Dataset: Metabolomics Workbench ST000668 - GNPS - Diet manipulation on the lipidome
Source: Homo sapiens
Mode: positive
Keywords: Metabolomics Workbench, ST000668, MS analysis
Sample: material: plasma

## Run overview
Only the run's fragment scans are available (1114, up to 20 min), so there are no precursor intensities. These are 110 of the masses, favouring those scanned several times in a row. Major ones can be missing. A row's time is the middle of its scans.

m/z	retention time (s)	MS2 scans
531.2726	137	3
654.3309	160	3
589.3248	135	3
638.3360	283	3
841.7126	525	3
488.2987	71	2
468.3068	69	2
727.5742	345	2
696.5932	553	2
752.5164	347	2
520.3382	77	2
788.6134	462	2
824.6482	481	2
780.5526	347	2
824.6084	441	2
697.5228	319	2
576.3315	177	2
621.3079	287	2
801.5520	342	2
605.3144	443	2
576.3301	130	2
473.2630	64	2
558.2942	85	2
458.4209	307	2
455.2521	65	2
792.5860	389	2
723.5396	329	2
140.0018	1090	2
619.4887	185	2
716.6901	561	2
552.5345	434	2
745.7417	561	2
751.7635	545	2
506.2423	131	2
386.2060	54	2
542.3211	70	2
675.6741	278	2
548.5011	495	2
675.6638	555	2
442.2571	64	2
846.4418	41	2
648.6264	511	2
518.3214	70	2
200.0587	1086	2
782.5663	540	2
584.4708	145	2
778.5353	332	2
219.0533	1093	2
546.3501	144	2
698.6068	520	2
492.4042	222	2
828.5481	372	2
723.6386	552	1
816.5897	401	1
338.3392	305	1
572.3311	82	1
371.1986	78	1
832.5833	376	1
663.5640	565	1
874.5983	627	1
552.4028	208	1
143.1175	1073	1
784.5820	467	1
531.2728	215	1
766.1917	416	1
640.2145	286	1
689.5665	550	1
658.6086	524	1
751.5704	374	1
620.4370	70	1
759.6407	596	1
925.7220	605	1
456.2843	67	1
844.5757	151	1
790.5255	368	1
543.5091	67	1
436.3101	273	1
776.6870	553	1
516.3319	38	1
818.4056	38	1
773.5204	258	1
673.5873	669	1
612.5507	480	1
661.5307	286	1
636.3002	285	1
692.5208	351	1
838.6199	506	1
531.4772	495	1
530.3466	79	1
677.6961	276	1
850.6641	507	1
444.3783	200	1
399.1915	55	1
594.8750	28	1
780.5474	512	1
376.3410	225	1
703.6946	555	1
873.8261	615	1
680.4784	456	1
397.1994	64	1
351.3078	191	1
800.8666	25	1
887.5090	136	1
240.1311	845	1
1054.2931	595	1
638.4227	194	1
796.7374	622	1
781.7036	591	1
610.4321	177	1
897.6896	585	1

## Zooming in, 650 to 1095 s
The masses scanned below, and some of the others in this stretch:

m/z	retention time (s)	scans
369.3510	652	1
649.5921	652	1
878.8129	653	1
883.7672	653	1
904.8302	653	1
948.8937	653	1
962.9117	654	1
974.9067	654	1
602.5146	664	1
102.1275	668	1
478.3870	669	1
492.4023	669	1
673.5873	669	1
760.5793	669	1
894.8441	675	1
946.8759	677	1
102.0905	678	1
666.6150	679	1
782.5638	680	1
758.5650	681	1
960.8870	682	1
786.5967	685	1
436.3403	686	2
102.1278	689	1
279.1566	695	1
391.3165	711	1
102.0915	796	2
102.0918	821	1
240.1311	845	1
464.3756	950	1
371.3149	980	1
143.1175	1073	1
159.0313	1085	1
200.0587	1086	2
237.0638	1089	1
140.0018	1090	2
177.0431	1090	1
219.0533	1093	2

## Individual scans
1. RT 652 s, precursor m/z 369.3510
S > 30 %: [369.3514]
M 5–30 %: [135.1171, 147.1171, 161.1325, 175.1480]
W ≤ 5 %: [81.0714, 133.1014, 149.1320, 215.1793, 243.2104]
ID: The ion is C27H45+. Class: Steroids and steroid derivatives.
Fragment ions:
  369.3514 = C27H45+ (precursor)
  243.2104 = C18H27+ (loss of C9H18)
  215.1793 = C16H23+ (loss of C11H22)
  175.1480 = C13H19+ (loss of C14H26)
  161.1325 = C12H17+
  149.1320 = C11H17+
  147.1171 = C11H15+
  135.1171 = C10H15+
  133.1014 = C10H13+

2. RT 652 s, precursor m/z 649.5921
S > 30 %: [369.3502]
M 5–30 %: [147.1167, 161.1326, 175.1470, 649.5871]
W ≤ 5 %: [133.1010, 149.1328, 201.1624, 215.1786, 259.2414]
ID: Tentatively the lipid CE 18:2 (C45H76O2, [M+H]+).
Fragment ions:
  649.5871 = C45H77O2+ (precursor)
  369.3502 = C27H45+
  215.1786 = C16H23+
  175.1470 = C13H19+
  161.1326 = C12H17+
  147.1167 = C11H15+

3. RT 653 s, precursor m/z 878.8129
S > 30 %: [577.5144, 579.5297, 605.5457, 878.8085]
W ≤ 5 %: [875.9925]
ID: Level 3: TG 52:1 | C55H104O6 | [M+NH4]+. Only the total of carbons and double bonds is known.
Fragment ions:
  878.8085 = C55H108NO6+ (precursor)
  605.5457 = C39H73O4+
  579.5297 = C37H71O4+
  577.5144 = C37H69O4+

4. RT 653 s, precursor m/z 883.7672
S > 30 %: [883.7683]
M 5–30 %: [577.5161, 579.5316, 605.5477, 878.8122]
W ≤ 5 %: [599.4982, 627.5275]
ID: Appears at about the same time as scan 3, and together they fit one molecule, C55H104O6, as [M+NH4]+ there and [M+Na]+ here. So this ion is probably C55H104NaO6+.

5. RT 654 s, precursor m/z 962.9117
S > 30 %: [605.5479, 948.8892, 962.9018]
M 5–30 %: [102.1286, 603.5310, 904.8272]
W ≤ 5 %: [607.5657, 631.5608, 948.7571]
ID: Ion formula probably C61H120NO6+.
Fragment ions:
  962.9018 = C61H120NO6+ (precursor)
  948.8892 = C60H118NO6+ (loss of CH2)
  904.8272 = C57H110NO6+ (loss of C4H10)
  607.5657 = C39H75O4+
  605.5479 = C39H73O4+

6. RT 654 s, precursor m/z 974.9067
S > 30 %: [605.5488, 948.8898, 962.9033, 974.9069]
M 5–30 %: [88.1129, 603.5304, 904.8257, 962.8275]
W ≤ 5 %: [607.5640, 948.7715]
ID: Ion formula probably C62H120NO6+. This scan alone may not settle the call.
Fragment ions:
  974.9069 = C62H120NO6+ (precursor)
  948.8898 = C60H118NO6+ (loss of C2H2)
  904.8257 = C57H110NO6+ (loss of C5H10)
  607.5640 = C39H75O4+
  605.5488 = C39H73O4+
  603.5304 = C39H71O4+

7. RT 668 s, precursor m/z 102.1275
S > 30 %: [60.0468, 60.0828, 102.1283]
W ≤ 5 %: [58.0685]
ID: Ion formula probably C6H16N+.

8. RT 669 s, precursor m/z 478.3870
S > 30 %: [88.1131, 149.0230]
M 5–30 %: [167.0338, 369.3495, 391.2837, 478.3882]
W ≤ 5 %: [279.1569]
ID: Ion formula probably C29H52NO4+.

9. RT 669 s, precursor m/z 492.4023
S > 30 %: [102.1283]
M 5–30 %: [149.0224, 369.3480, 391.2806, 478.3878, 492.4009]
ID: Ion formula probably C30H54NO4+. This scan alone may not settle the call.
Fragment ions:
  492.4009 = C30H54NO4+ (precursor)
  478.3878 = C29H52NO4+ (loss of CH2)
  149.0224 = C8H5O3+
  102.1283 = C6H16N+

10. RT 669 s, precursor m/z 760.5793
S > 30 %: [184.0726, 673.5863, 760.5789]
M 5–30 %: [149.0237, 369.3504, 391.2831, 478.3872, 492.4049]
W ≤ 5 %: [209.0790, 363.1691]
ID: PC 34:1, C42H82NO8P, [M+H]+; phosphatidylcholine by its class-specific fragments. Sum composition; the individual chains are not resolved.
Fragment ions:
  760.5789 = C42H83NO8P+ (precursor)
  673.5863 = C40H82O5P+ (loss of C2HNO3)
  492.4049 = C30H54NO4+
  478.3872 = C29H52NO4+
  391.2831 = C24H39O4+
  369.3504 = C27H45+
  363.1691 = C20H28O4P+
  209.0790 = C11H13O4+
  184.0726 = C5H15NO4P+
  149.0237 = C8H5O3+

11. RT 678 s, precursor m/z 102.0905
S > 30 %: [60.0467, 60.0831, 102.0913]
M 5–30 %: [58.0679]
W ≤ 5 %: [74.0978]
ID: Ion formula probably C5H12NO+.

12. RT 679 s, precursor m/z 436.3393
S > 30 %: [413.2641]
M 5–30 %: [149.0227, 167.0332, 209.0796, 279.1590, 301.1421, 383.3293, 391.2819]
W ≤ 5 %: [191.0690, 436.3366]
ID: Ion formula probably C26H46NO4+. This scan alone may not settle the call. Some main peaks are unassigned, so the spectrum may be mixed.

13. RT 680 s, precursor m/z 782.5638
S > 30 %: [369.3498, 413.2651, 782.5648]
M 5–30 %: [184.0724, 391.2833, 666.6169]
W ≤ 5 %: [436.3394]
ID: Tentatively the lipid PC 34:1 (C42H82NO8P, [M+Na]+). Another ion of the same compound would help confirm this.
Fragment ions:
  782.5648 = C42H82NNaO8P+ (precursor)
  391.2833 = C24H39O4+

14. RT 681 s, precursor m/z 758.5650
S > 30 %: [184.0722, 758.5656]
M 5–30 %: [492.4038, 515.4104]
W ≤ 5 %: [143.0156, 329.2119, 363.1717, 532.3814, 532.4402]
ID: Lipid: PC 34:2 (C42H80NO8P, [M+H]+).
Fragment ions:
  758.5656 = C42H81NO8P+ (precursor)
  492.4038 = C30H54NO4+
  329.2119 = C21H29O3+
  184.0722 = C5H15NO4P+

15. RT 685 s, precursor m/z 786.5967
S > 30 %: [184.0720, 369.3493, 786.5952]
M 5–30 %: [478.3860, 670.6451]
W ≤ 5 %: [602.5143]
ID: Lipid: PC 36:2 (C44H84NO8P, [M+H]+).
Fragment ions:
  786.5952 = C44H85NO8P+ (precursor)
  602.5143 = C38H68NO4+
  478.3860 = C29H52NO4+
  369.3493 = C27H45+
  184.0720 = C5H15NO4P+

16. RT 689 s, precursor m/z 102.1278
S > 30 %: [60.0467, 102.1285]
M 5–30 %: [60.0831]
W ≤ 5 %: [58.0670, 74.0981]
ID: Ion formula probably C6H16N+.

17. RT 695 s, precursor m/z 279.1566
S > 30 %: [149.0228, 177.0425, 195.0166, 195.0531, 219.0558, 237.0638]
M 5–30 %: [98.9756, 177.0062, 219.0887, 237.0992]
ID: C16H23O4+; most likely C16H22O4 as [M+H]+. No structure assigned. Some main peaks are unassigned, so the spectrum may be mixed.

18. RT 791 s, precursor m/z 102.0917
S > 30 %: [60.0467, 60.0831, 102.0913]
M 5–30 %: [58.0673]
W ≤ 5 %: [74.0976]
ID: Ion formula probably C5H12NO+.

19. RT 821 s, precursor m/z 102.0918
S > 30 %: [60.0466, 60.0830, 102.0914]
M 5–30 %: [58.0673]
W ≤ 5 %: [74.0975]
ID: Ion formula probably C5H12NO+.

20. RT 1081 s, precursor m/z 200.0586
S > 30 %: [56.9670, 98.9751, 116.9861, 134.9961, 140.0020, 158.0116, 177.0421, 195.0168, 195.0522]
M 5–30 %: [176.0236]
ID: Reads as calcium adduct ion (CaC7H14NO3+).

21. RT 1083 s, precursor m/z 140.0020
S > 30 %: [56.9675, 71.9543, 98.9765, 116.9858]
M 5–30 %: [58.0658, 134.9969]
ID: Reads as inorganic or metal-containing ion.

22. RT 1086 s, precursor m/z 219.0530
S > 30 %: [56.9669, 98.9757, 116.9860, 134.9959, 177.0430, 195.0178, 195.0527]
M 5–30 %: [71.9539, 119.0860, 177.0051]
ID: Mass differences fit C2H2O to 177.0430, C3H6 to 177.0051.

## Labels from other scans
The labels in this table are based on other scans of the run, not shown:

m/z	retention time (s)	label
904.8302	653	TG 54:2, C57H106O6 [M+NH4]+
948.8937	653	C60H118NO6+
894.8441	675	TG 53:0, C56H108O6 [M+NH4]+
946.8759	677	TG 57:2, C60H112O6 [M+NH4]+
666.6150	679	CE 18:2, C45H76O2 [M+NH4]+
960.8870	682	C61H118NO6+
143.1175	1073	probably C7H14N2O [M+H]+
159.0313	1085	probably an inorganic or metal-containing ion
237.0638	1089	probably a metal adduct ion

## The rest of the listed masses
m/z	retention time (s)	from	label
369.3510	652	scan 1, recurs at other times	C27H45+ (perhaps background, or a peak's tail)
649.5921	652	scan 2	tentatively CE 18:2, C45H76O2 [M+H]+
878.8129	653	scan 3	TG 52:1, C55H104O6 [M+NH4]+
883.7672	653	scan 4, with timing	probably [M+Na]+ of the molecule that gives 878.8129 (TG 52:1)
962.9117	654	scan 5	tentatively C61H120NO6+
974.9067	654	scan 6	tentatively C62H120NO6+
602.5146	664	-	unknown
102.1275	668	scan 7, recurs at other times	tentatively C6H16N+ (perhaps background, or a peak's tail)
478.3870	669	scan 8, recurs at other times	tentatively C29H52NO4+ (perhaps background, or a peak's tail)
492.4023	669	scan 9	tentatively C30H54NO4+
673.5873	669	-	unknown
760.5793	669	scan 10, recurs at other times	PC 34:1, C42H82NO8P [M+H]+ (perhaps background, or a peak's tail)
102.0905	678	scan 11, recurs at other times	tentatively C5H12NO+ (perhaps background, or a peak's tail)
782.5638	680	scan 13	tentatively PC 34:1, C42H82NO8P [M+Na]+
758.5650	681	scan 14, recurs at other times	PC 34:2, C42H80NO8P [M+H]+ (perhaps background, or a peak's tail)
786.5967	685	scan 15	PC 36:2, C44H84NO8P [M+H]+
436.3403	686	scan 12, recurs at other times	tentatively C26H46NO4+ (the spectrum may be mixed) (perhaps background, or a peak's tail)
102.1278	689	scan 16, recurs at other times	tentatively C6H16N+ (perhaps background, or a peak's tail)
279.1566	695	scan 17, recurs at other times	probably C16H22O4 [M+H]+ (the spectrum may be mixed) (perhaps background, or a peak's tail)
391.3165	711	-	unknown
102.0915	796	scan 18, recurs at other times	tentatively C5H12NO+ (perhaps background, or a peak's tail)
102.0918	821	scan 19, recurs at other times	tentatively C5H12NO+ (perhaps background, or a peak's tail)
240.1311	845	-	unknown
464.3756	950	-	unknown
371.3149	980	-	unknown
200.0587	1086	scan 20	probably a calcium adduct ion
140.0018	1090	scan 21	probably an inorganic or metal-containing ion
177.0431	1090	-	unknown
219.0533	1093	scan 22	unknown

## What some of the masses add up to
- At 653 s, 2 masses probably come from one molecule, TG 52:1 (C55H104O6): 878.8129 [M+NH4]+ and 883.7672 [M+Na]+.